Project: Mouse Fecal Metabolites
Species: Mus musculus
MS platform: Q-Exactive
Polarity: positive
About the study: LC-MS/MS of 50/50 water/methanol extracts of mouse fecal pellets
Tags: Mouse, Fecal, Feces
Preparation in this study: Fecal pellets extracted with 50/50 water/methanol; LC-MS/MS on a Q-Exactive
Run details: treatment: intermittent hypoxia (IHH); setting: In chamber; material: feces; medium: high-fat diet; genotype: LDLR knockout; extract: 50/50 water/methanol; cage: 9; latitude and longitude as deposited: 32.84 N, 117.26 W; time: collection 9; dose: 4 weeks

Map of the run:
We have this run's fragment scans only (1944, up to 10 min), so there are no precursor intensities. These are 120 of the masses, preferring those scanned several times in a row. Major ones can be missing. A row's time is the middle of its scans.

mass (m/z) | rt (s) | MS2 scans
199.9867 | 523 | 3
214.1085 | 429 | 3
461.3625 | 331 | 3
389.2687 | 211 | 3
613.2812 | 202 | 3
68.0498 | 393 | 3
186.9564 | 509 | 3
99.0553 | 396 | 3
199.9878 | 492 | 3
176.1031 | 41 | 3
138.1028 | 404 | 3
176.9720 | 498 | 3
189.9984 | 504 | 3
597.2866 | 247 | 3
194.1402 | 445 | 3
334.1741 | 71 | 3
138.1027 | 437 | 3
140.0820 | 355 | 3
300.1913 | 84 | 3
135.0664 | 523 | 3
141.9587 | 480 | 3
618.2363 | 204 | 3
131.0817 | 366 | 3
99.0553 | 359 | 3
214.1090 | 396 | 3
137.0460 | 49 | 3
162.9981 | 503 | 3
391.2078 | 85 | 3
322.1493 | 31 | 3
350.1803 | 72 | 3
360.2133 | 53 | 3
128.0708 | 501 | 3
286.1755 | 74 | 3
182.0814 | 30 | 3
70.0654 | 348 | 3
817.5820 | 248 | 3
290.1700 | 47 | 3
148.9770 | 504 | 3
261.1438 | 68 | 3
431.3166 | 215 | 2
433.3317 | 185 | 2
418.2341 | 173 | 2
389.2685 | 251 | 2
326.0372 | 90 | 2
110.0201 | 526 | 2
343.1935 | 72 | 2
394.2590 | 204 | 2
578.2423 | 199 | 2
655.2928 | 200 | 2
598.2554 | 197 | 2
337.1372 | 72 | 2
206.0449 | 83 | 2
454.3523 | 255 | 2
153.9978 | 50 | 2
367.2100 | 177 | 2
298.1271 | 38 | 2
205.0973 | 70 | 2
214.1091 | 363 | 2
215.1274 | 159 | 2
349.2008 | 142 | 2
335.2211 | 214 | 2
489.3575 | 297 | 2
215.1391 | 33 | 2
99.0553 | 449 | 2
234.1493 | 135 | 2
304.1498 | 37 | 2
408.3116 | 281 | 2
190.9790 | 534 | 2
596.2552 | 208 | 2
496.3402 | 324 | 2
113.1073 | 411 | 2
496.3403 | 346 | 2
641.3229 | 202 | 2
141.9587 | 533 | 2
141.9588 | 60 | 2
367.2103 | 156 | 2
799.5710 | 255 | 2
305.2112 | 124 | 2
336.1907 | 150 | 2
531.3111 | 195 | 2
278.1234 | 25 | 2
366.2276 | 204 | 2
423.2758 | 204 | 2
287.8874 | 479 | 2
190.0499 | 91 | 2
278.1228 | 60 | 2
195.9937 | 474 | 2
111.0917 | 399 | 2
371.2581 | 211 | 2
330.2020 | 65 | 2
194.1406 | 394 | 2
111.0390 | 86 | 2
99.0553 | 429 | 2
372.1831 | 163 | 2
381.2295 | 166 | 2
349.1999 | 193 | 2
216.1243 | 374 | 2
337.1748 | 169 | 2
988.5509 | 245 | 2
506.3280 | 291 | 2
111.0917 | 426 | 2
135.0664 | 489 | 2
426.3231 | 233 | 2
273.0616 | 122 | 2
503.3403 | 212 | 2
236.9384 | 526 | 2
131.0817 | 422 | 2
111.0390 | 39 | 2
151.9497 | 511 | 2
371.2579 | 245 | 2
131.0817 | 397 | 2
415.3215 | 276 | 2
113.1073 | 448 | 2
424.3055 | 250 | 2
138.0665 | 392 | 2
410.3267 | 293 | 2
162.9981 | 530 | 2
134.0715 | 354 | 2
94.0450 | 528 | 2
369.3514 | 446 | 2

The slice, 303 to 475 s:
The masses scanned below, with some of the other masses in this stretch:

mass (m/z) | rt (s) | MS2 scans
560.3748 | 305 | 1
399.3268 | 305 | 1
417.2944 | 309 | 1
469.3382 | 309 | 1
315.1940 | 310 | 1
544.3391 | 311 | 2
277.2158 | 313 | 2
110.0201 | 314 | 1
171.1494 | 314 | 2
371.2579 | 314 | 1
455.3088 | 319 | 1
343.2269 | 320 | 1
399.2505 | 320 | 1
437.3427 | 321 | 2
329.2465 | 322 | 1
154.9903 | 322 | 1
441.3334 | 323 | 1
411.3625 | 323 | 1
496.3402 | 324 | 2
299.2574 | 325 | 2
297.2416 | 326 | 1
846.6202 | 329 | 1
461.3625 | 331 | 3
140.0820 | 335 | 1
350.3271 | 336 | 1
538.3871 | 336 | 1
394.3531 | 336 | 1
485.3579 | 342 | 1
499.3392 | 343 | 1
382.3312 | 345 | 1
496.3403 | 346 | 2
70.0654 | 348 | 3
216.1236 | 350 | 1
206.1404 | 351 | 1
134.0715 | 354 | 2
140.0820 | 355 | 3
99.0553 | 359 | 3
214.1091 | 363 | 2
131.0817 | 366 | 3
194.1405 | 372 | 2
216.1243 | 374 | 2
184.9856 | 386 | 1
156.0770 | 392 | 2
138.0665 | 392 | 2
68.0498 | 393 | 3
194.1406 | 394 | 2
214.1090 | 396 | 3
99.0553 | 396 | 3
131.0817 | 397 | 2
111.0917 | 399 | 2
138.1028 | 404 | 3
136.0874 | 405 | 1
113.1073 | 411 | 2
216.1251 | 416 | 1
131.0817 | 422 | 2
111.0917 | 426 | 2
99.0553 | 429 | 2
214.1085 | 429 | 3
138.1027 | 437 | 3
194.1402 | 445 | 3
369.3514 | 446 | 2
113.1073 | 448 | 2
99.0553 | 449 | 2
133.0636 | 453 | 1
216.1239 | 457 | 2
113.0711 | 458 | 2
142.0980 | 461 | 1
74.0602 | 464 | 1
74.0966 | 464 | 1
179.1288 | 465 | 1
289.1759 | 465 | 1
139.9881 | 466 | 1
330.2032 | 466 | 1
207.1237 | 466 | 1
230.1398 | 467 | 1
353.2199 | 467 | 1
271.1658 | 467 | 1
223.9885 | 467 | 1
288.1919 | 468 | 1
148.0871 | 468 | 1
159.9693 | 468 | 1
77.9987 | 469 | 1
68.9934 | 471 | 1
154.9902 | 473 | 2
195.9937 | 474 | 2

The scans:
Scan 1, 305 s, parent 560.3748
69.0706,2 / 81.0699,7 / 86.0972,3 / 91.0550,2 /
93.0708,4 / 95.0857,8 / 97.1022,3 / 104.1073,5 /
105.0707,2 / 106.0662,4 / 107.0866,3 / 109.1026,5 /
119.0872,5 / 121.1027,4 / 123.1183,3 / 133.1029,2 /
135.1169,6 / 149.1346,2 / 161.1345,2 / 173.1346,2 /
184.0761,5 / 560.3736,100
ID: Fragments with one fitting formula: 135.1169 C10H15+, 107.0866 C8H11+, 106.0662 C7H8N+, 105.0707 C8H9+, 104.1073 C5H14NO+, 97.1022 C7H13+, 95.0857 C7H11+, 93.0708 C7H9+, 91.0550 C7H7+, 86.0972 C5H12N+, 81.0699 C6H9+, 69.0706 C5H9+. Commonly read as 104.1073 (choline), 91.0550 (benzyl or tropylium), though other structures fit.

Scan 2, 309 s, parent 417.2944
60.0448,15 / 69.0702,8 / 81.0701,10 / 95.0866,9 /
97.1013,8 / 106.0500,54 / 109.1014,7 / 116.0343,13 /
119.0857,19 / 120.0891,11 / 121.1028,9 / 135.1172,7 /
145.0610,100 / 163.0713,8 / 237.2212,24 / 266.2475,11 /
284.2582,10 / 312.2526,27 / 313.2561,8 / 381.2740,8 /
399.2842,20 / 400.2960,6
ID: Ion C21H41N2O6+, likely [M+H]+ of C21H40N2O6; structure open. This scan alone may not settle the call. Estimated probability 0.79.
Peaks: 399.2842 C21H39N2O5+ (H2O lost); 381.2740 C21H37N2O4+ (2 H2O lost); 312.2526 C18H34NO3+; 284.2582 C17H34NO2+; 266.2475 C17H32NO+; 237.2212 C16H29O+; 163.0713 C5H11N2O4+; 145.0610 C5H9N2O3+; 135.1172 C10H15+; 119.0857 C9H11+; 116.0343 C4H6NO3+; 109.1014 C8H13+; 106.0500 C3H8NO3+; 97.1013 C7H13+; 95.0866 C7H11+; 81.0701 C6H9+; 69.0702 C5H9+; 60.0448 C2H6NO+
Ranked candidates for C21H40N2O6 [M+H]+: CCCCCCCCCCCCCC(O)CC(=O)NCC(=O)NC(CO)C(=O)O (in silico): 0.11; CC(C)CCCCCCCCCCC(O)CC(=O)NCC(=O)NC(CO)C(=O)O (in silico): 0.04; something else: 0.85

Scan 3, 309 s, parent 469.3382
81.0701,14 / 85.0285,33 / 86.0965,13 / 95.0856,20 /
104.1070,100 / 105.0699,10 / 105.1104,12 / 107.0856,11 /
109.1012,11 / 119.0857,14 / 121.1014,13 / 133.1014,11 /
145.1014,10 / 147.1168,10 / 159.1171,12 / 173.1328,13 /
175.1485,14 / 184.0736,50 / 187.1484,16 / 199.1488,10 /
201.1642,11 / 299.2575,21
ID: Fragments with one fitting formula: 173.1328 C13H17+, 159.1171 C12H15+, 147.1168 C11H15+, 145.1014 C11H13+, 133.1014 C10H13+, 121.1014 C9H13+, 119.0857 C9H11+, 109.1012 C8H13+, 107.0856 C8H11+, 105.0699 C8H9+, 104.1070 C5H14NO+, 95.0856 C7H11+, 86.0965 C5H12N+, 85.0285 C4H5O2+, 81.0701 C6H9+. Commonly read as 104.1070 (choline), though other structures fit.

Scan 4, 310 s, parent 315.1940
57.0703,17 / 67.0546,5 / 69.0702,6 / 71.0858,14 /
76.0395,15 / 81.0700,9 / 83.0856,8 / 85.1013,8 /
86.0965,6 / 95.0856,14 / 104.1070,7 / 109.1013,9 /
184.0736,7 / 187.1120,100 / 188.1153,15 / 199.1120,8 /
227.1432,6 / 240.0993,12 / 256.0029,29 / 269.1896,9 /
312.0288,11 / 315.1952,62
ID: Tentatively CC(C)c1ccc2c(c1)C(=O)CC1C(C)(C(=O)O)CCCC21C (C20H26O3, [M+H]+). Estimated probability 0.52.
Peaks: 315.1952 C20H27O3+ precursor; 269.1896 C19H25O+ (CH2O2 lost); 227.1432 C16H19O+ (C4H8O2 lost); 199.1120 C14H15O+; 187.1120 C13H15O+; 109.1013 C8H13+; 95.0856 C7H11+; 85.1013 C6H13+; 83.0856 C6H11+; 81.0700 C6H9+; 71.0858 C5H11+; 69.0702 C5H9+; 67.0546 C5H7+; 57.0703 C4H9+
Ranked candidates for C20H26O3 [M+H]+: CC(C)c1ccc2c(c1)C(=O)CC1C(C)(C(=O)O)CCCC21C: 0.52; CC(C)c1ccc2c(c1)C(=O)CC1C(C)(OC=O)CCCC21C: 0.08; CC(C)c1ccc2c(c1)C(=O)CC1(C)C(C(=O)O)CCCC21C: 0.05; something else: 0.35

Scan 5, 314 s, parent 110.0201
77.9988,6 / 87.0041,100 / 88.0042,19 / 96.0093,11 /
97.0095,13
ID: Likely inorganic or metal-containing ion. This scan alone may not settle the call. Estimated probability 0.89.

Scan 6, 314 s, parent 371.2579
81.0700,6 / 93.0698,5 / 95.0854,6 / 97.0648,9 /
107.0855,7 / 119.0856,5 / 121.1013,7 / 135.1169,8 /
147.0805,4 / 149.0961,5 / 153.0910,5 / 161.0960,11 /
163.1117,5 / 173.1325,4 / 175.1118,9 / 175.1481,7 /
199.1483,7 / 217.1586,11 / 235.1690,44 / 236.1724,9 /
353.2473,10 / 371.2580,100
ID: [M+H]+ of C24H34O3, probably 3-oxochola-4,6-dien-24-oate, CC(CCC(=O)O)C1CCC2C3C=CC4=CC(=O)CCC4(C)C3CCC12C. Estimated probability 0.86. Class: Steroids and steroid derivatives.
Peaks: 371.2580 C24H35O3+ precursor; 353.2473 C24H33O2+ (H2O lost); 235.1690 C15H23O2+; 217.1586 C15H21O+; 199.1483 C15H19+; 175.1481 C13H19+; 175.1118 C12H15O+; 173.1325 C13H17+; 163.1117 C11H15O+; 161.0960 C11H13O+; 153.0910 C9H13O2+; 149.0961 C10H13O+; 147.0805 C10H11O+; 135.1169 C10H15+; 121.1013 C9H13+; 119.0856 C9H11+; 107.0855 C8H11+; 97.0648 C6H9O+; 95.0854 C7H11+; 93.0698 C7H9+; 81.0700 C6H9+
Ranked candidates for C24H34O3 [M+H]+: 3-oxochola-4,6-dien-24-oate, CC(CCC(=O)O)C1CCC2C3C=CC4=CC(=O)CCC4(C)C3CCC12C: 0.86; C=CCC1CC2=CC(=O)CCC2(C)C2CCC3(C)C(CC(=O)O)CCC3C12: 0.03; something else: 0.11

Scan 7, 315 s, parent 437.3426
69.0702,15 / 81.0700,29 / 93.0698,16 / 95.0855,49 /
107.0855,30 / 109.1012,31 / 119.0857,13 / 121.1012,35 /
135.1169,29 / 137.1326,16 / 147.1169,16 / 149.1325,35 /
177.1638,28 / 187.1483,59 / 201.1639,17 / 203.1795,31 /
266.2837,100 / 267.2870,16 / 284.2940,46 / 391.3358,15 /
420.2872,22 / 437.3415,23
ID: Best ion formula, uncertain: C30H45O2+. Estimated probability 0.83.
Peaks: 437.3415 C30H45O2+ precursor; 391.3358 C29H43+ (CH2O2 lost); 203.1795 C15H23+; 201.1639 C15H21+; 187.1483 C14H19+; 177.1638 C13H21+; 149.1325 C11H17+; 147.1169 C11H15+; 137.1326 C10H17+; 135.1169 C10H15+; 121.1012 C9H13+; 119.0857 C9H11+; 109.1012 C8H13+; 107.0855 C8H11+; 95.0855 C7H11+; 93.0698 C7H9+; 81.0700 C6H9+; 69.0702 C5H9+

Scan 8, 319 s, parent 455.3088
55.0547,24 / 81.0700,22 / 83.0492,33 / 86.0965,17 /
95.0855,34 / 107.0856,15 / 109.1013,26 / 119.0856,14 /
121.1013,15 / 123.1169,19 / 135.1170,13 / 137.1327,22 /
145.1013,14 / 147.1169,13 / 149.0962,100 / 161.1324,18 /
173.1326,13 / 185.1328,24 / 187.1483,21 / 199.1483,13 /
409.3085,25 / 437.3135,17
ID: Fragments with one fitting formula: 173.1326 C13H17+, 161.1324 C12H17+, 147.1169 C11H15+, 145.1013 C11H13+, 137.1327 C10H17+, 135.1170 C10H15+, 123.1169 C9H15+, 121.1013 C9H13+, 119.0856 C9H11+, 109.1013 C8H13+, 107.0856 C8H11+, 95.0855 C7H11+, 86.0965 C5H12N+, 81.0700 C6H9+, 55.0547 C4H7+. Commonly read as 86.0965 (leucine or isoleucine immonium), though other structures fit.

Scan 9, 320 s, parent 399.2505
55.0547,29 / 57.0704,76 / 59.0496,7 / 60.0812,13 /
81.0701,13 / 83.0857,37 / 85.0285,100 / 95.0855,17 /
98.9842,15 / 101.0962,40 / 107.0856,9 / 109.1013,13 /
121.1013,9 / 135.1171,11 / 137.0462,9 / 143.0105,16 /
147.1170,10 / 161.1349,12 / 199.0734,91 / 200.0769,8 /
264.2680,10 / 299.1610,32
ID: [M+H]+ of C18H39O7P, probably Tri(butoxyethyl)phosphate, CCCCOCCOP(=O)(OCCOCCCC)OCCOCCCC. Estimated probability 0.85.
Peaks: 299.1610 C12H28O6P+ (piece *OP(=O)(OCCOCCCC)OCCOCCCC); 199.0734 C6H16O5P+; 147.1170 C11H15+; 143.0105 C2H8O5P+; 135.1171 C10H15+; 121.1013 C9H13+; 109.1013 C8H13+; 107.0856 C8H11+; 101.0962 C6H13O+ (piece *CCOCCCC); 98.9842 H4O4P+; 95.0855 C7H11+; 85.0285 C4H5O2+; 83.0857 C6H11+; 81.0701 C6H9+; 59.0496 C3H7O+; 57.0704 C4H9+ (piece *CCCC); 55.0547 C4H7+
Ranked candidates for C18H39O7P [M+H]+: Tri(butoxyethyl)phosphate, CCCCOCCOP(=O)(OCCOCCCC)OCCOCCCC: 0.85; something else: 0.15

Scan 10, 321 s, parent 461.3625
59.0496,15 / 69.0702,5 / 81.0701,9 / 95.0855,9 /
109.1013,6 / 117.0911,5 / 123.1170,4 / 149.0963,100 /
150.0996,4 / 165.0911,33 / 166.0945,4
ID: Ion C29H49O4+, likely [M+H]+ of C29H48O4; structure open. Estimated probability 0.88.
Peaks: 165.0911 C10H13O2+; 149.0963 C10H13O+; 123.1170 C9H15+; 117.0911 C6H13O2+; 109.1013 C8H13+; 95.0855 C7H11+; 81.0701 C6H9+; 69.0702 C5H9+; 59.0496 C3H7O+
Ranked candidates for C29H48O4 [M+H]+: 13'-carboxy-alpha-tocopherol, Cc1c(C)c2c(c(C)c1O)CCC(C)(CCCC(C)CCCC(C)CCCC(C)C(=O)O)O2: 0.25; CC(=CCCC(C)(O)CCc1c(C)c(O)c(C)c(C)c1O)CCC=C(C)CCCC(C)(C)O: 0.04; something else: 0.71

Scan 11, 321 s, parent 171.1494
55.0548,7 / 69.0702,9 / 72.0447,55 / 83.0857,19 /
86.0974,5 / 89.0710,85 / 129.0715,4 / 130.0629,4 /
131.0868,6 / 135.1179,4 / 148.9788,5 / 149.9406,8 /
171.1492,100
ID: Ion C9H19N2O+, likely [M+H]+ of C9H18N2O; structure open. Estimated probability 0.88.
Peaks: 171.1492 C9H19N2O+ precursor; 89.0710 C3H9N2O+ (C6H10 lost); 86.0974 C5H12N+ (C4H7NO lost); 83.0857 C6H11+ (C3H8N2O lost); 72.0447 C3H6NO+ (C6H13N lost); 69.0702 C5H9+; 55.0548 C4H7+
Ranked candidates for C9H18N2O [M+H]+: 3-Cyclohexyl-1,1-dimethylurea, CN(C)C(=O)NC1CCCCC1: 0.47; something else: 0.53

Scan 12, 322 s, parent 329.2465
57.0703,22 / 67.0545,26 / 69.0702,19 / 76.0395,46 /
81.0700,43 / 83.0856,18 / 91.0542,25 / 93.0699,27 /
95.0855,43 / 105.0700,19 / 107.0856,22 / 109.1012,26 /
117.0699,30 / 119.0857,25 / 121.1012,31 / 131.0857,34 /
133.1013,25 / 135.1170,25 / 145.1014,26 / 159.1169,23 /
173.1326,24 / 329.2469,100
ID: The ion is C22H33O2+. Estimated probability 1.00.
Peaks: 329.2469 C22H33O2+ precursor; 173.1326 C13H17+; 159.1169 C12H15+; 145.1014 C11H13+; 135.1170 C10H15+; 133.1013 C10H13+; 131.0857 C10H11+; 121.1012 C9H13+; 119.0857 C9H11+; 117.0699 C9H9+; 109.1012 C8H13+; 107.0856 C8H11+; 105.0700 C8H9+; 95.0855 C7H11+; 93.0699 C7H9+; 91.0542 C7H7+; 83.0856 C6H11+; 81.0700 C6H9+; 69.0702 C5H9+; 67.0545 C5H7+; 57.0703 C4H9+

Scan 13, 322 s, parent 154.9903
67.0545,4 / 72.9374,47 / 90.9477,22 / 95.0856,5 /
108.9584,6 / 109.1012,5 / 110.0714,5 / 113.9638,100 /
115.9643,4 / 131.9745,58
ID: Likely inorganic or metal-containing ion. Estimated probability 0.80.

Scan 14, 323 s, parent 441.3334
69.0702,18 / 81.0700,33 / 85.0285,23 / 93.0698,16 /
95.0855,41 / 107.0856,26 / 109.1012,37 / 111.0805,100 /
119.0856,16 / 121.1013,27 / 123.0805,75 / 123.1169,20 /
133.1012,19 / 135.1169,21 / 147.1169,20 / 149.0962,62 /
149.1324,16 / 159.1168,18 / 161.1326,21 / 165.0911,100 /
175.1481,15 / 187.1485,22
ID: The ion is C29H45O3+. This scan alone may not settle the call. Estimated probability 0.93.
Peaks: 187.1485 C14H19+; 175.1481 C13H19+; 165.0911 C10H13O2+; 161.1326 C12H17+; 159.1168 C12H15+; 149.1324 C11H17+; 149.0962 C10H13O+; 147.1169 C11H15+; 135.1169 C10H15+; 133.1012 C10H13+; 123.1169 C9H15+; 123.0805 C8H11O+; 121.1013 C9H13+; 119.0856 C9H11+; 111.0805 C7H11O+; 109.1012 C8H13+; 107.0856 C8H11+; 95.0855 C7H11+; 93.0698 C7H9+; 85.0285 C4H5O2+; 81.0700 C6H9+; 69.0702 C5H9+

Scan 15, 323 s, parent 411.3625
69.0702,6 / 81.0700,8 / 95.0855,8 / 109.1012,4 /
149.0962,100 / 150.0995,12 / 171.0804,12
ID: Ion C29H47O+, likely [M+H]+ of C29H46O; structure open. Estimated probability 0.81.
Peaks: 171.0804 C12H11O+; 149.0962 C10H13O+; 109.1012 C8H13+; 95.0855 C7H11+; 81.0700 C6H9+; 69.0702 C5H9+
Ranked candidates for C29H46O [M+H]+: CC(C)=CCCC(C)CCCC(C)=CCCC1(C)CCc2cc(C)c(C)c(C)c2O1: 0.13; CC(C)=CCCC(C)=CCCC(C)CCCC1(C)CCc2c(C)cc(C)c(C)c2O1 (in silico): 0.07; something else: 0.80

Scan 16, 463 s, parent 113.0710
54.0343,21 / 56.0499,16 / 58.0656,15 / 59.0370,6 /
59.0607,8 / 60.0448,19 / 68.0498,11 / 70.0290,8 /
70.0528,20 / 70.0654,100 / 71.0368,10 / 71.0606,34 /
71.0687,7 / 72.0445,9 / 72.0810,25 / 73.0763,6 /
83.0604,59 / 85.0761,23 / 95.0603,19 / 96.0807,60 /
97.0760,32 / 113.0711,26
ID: Ion C5H9N2O+, likely [M+H]+ of C5H8N2O; structure open. Estimated probability 0.76.
Peaks: 113.0711 C5H9N2O+ precursor; 95.0603 C5H7N2+ (H2O lost); 85.0761 C4H9N2+ (CO lost); 83.0604 C4H7N2+ (CH2O lost); 72.0445 C3H6NO+ (C2H3N lost); 71.0606 C3H7N2+ (C2H2O lost); 70.0654 C4H8N+ (HNCO lost); 70.0290 C3H4NO+ (C2H5N lost); 68.0498 C4H6N+ (CH3NO lost); 60.0448 C2H6NO+ (C3H3N lost); 59.0607 C2H7N2+ (C3H2O lost); 58.0656 C3H8N+ (C2HNO lost); 56.0499 C3H6N+ (C2H3NO lost); 54.0343 C3H4N+ (C2H5NO lost)

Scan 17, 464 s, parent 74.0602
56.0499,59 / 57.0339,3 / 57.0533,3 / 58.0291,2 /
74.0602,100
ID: Ion C3H8NO+, likely [M+H]+ of C3H7NO; structure open. Estimated probability 0.96.
Peaks: 74.0602 C3H8NO+ precursor; 58.0291 C2H4NO+ (CH4 lost); 57.0339 C3H5O+ (NH3 lost); 56.0499 C3H6N+ (H2O lost)
Ranked candidates for C3H7NO [M+H]+: Aminoacetone, CC(=O)CN: 0.42; Acetone oxime, CC(C)=NO: 0.06; N-Methylacetamide, CNC(C)=O: 0.03; 3-Aminopropanal, NCCC=O: 0.03; something else: 0.46

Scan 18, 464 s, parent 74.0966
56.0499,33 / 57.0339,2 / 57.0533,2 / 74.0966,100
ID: Best ion formula, uncertain: C4H12N+.

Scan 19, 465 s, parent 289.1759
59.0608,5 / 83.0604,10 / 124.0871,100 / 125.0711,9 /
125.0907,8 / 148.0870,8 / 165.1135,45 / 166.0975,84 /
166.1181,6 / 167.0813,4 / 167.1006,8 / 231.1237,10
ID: Ion C14H21N6O+, likely [M+H]+ of C14H20N6O; structure open. This scan alone may not settle the call. Estimated probability 0.85.
Peaks: 231.1237 C12H15N4O+ (C2H6N2 lost); 166.0975 C8H12N3O+; 165.1135 C8H13N4+; 148.0870 C8H10N3+; 125.0711 C6H9N2O+; 124.0871 C6H10N3+; 83.0604 C4H7N2+; 59.0608 C2H7N2+

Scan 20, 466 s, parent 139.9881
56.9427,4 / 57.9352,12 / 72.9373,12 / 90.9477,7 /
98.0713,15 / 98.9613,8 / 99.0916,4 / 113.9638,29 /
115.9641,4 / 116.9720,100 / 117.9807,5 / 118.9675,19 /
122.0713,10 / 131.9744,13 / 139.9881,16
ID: Likely inorganic or metal-containing ion. Estimated probability 0.80.

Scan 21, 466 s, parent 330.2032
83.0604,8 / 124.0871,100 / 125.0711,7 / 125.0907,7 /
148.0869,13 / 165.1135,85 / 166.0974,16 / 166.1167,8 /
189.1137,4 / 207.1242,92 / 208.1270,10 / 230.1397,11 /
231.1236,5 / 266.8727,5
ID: Fragments with one fitting formula: 83.0604 C4H7N2+. Formula candidates: C16H24N7O+ 0.34.

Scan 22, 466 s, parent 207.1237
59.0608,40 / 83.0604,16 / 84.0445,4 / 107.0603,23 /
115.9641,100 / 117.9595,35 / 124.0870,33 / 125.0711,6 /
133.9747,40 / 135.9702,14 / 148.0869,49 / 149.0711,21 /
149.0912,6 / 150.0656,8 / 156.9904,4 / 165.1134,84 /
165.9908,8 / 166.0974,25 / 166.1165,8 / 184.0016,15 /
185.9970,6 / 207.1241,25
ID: The ion is C10H15N4O+. Estimated probability 0.95.
Peaks: 207.1241 C10H15N4O+ precursor; 166.0974 C8H12N3O+ (C2H3N lost); 165.1134 C8H13N4+ (C2H2O lost); 150.0656 C7H8N3O+ (C3H7N lost); 149.0711 C8H9N2O+ (C2H6N2 lost); 148.0869 C8H10N3+ (C2H5NO lost); 125.0711 C6H9N2O+ (C4H6N2 lost); 124.0870 C6H10N3+ (C4H5NO lost); 107.0603 C6H7N2+; 84.0445 C4H6NO+; 83.0604 C4H7N2+; 59.0608 C2H7N2+

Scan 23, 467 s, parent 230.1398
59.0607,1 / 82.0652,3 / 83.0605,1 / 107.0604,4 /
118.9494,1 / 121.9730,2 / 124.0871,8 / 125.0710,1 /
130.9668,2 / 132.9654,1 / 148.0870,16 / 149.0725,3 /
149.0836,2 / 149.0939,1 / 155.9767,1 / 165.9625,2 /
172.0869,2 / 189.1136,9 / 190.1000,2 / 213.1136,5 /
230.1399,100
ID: Best ion formula, uncertain: C12H16N5+. Estimated probability 0.70.
Peaks: 230.1399 C12H16N5+ precursor; 213.1136 C12H13N4+ (NH3 lost); 189.1136 C10H13N4+ (C2H3N lost); 172.0869 C10H10N3+ (C2H6N2 lost); 148.0870 C8H10N3+ (C4H6N2 lost); 124.0871 C6H10N3+; 107.0604 C6H7N2+; 83.0605 C4H7N2+; 82.0652 C5H8N+; 59.0607 C2H7N2+

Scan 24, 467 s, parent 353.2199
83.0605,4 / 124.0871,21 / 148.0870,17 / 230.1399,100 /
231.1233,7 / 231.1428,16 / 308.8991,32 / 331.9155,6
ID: Reads as magnesium adduct ion (MgC13H35N3O4S+). Estimated probability 0.71.

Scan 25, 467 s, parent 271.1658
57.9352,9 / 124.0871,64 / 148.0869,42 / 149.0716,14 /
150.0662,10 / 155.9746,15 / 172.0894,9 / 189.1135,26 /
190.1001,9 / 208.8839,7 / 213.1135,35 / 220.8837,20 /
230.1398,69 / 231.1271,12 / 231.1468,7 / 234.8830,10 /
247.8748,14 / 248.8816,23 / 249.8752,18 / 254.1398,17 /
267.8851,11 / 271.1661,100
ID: Best ion formula, uncertain: C14H19N6+. Another ion of the same compound would help confirm this. Estimated probability 0.87.
Peaks: 271.1661 C14H19N6+ precursor; 254.1398 C14H16N5+ (NH3 lost); 231.1468 C12H17N5+•; 230.1398 C12H16N5+ (C2H3N lost); 213.1135 C12H13N4+ (C2H6N2 lost); 189.1135 C10H13N4+ (C4H6N2 lost); 148.0869 C8H10N3+; 124.0871 C6H10N3+

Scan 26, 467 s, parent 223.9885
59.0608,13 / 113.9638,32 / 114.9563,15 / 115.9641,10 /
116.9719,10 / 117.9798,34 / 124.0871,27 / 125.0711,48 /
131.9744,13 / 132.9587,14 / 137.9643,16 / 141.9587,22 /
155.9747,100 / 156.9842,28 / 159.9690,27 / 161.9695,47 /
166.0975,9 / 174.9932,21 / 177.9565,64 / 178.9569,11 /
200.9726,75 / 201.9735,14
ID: Likely inorganic or metal-containing ion. Estimated probability 0.80.

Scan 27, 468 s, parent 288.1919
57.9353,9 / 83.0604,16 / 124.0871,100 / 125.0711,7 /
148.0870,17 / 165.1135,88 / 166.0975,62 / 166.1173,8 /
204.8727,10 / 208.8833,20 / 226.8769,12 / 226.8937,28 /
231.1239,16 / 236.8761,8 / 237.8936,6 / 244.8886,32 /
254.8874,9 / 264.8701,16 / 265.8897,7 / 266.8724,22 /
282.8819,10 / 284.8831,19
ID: Fragments with one fitting formula: 83.0604 C4H7N2+.

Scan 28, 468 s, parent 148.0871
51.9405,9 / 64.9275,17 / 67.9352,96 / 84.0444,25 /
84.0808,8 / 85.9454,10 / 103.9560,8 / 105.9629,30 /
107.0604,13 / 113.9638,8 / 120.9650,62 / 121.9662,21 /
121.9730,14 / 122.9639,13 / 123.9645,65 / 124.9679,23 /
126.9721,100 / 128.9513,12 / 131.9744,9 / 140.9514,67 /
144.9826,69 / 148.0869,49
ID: Best ion formula, uncertain: C8H10N3+. This scan alone may not settle the call. Some main peaks are unassigned, so the spectrum may be mixed.

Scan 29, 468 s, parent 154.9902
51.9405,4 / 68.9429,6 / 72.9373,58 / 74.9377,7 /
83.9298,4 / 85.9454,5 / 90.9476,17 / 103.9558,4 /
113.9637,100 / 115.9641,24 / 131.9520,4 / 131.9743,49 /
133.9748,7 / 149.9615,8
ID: Likely inorganic or metal-containing ion. Estimated probability 0.80.

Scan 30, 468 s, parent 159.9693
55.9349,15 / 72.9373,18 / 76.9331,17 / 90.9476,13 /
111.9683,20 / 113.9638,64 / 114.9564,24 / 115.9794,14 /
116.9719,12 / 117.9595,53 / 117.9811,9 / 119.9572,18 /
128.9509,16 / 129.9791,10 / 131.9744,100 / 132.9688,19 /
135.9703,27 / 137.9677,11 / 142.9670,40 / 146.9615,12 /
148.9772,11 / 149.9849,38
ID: Likely inorganic or metal-containing ion. Estimated probability 0.80.

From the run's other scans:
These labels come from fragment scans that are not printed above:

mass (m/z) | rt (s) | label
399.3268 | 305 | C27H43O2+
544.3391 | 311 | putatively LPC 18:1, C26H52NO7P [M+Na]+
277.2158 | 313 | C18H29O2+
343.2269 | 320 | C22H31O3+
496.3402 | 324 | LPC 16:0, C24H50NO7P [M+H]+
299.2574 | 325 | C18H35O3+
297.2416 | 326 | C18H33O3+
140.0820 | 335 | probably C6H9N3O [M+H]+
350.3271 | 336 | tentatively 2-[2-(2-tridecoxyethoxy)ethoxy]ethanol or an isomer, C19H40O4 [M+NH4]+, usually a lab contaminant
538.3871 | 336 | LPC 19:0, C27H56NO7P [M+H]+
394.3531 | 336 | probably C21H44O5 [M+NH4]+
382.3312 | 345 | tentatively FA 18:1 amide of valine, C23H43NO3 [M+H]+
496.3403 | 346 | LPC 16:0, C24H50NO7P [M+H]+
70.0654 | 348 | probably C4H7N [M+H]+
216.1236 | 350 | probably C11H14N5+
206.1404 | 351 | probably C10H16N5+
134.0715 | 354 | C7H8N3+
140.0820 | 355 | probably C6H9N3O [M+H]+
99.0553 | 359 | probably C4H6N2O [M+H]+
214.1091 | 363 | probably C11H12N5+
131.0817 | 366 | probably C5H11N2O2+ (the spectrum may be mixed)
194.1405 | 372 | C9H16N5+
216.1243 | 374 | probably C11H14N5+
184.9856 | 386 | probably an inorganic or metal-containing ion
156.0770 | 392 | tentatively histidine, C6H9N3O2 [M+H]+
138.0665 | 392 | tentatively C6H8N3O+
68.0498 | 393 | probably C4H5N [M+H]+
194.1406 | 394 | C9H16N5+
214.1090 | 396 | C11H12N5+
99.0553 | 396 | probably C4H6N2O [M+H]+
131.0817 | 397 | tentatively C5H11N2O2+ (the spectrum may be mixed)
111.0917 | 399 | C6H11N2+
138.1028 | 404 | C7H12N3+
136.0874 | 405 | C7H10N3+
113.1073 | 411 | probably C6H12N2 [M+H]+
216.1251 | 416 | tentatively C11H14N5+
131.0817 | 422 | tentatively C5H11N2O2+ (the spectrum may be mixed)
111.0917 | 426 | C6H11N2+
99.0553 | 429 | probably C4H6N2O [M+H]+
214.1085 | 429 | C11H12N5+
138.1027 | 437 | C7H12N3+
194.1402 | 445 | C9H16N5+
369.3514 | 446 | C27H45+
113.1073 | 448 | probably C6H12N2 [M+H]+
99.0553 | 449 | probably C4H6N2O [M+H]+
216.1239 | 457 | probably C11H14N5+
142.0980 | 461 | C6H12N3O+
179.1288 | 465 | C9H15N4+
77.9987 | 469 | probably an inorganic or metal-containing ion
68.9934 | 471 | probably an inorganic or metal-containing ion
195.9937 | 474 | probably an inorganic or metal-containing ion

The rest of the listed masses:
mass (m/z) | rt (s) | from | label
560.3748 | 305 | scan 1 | unlabelled
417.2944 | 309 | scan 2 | probably C21H40N2O6 [M+H]+
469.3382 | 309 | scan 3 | unlabelled
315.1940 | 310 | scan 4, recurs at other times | tentatively CC(C)c1ccc2c(c1)C(=O)CC1C(C)(C(=O)O)CCCC21C, C20H26O3 [M+H]+ (perhaps background, or a peak's tail)
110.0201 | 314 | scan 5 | probably an inorganic or metal-containing ion
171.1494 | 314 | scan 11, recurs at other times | probably C9H18N2O [M+H]+ (perhaps background, or a peak's tail)
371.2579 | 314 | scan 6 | likely 3-oxochola-4,6-dien-24-oate, C24H34O3 [M+H]+
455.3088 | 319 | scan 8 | unlabelled
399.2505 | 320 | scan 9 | likely Tri(butoxyethyl)phosphate, C18H39O7P [M+H]+, usually a lab contaminant
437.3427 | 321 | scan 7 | tentatively C30H45O2+
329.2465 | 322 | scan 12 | C22H33O2+
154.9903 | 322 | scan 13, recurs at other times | probably an inorganic or metal-containing ion (perhaps background, or a peak's tail)
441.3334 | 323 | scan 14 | probably C29H45O3+
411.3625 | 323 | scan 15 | probably C29H46O [M+H]+
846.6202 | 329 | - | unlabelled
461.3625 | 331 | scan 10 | probably C29H48O4 [M+H]+
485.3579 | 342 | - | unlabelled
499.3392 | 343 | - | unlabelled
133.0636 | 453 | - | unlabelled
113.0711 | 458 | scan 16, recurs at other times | probably C5H8N2O [M+H]+ (perhaps background, or a peak's tail)
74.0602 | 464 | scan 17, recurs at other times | probably C3H7NO [M+H]+ (perhaps background, or a peak's tail)
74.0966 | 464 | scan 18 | tentatively C4H12N+
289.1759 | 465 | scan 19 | probably C14H20N6O [M+H]+
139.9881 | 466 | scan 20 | probably an inorganic or metal-containing ion
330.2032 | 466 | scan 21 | unlabelled
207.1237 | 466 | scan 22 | C10H15N4O+
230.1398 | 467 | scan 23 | tentatively C12H16N5+
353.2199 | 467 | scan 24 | probably a magnesium adduct ion
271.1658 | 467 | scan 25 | tentatively C14H19N6+
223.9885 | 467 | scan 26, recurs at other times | probably an inorganic or metal-containing ion (perhaps background, or a peak's tail)
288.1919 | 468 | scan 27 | unlabelled
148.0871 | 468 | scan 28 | tentatively C8H10N3+ (the spectrum may be mixed)
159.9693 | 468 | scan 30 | probably an inorganic or metal-containing ion
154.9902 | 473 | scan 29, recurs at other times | probably an inorganic or metal-containing ion (perhaps background, or a peak's tail)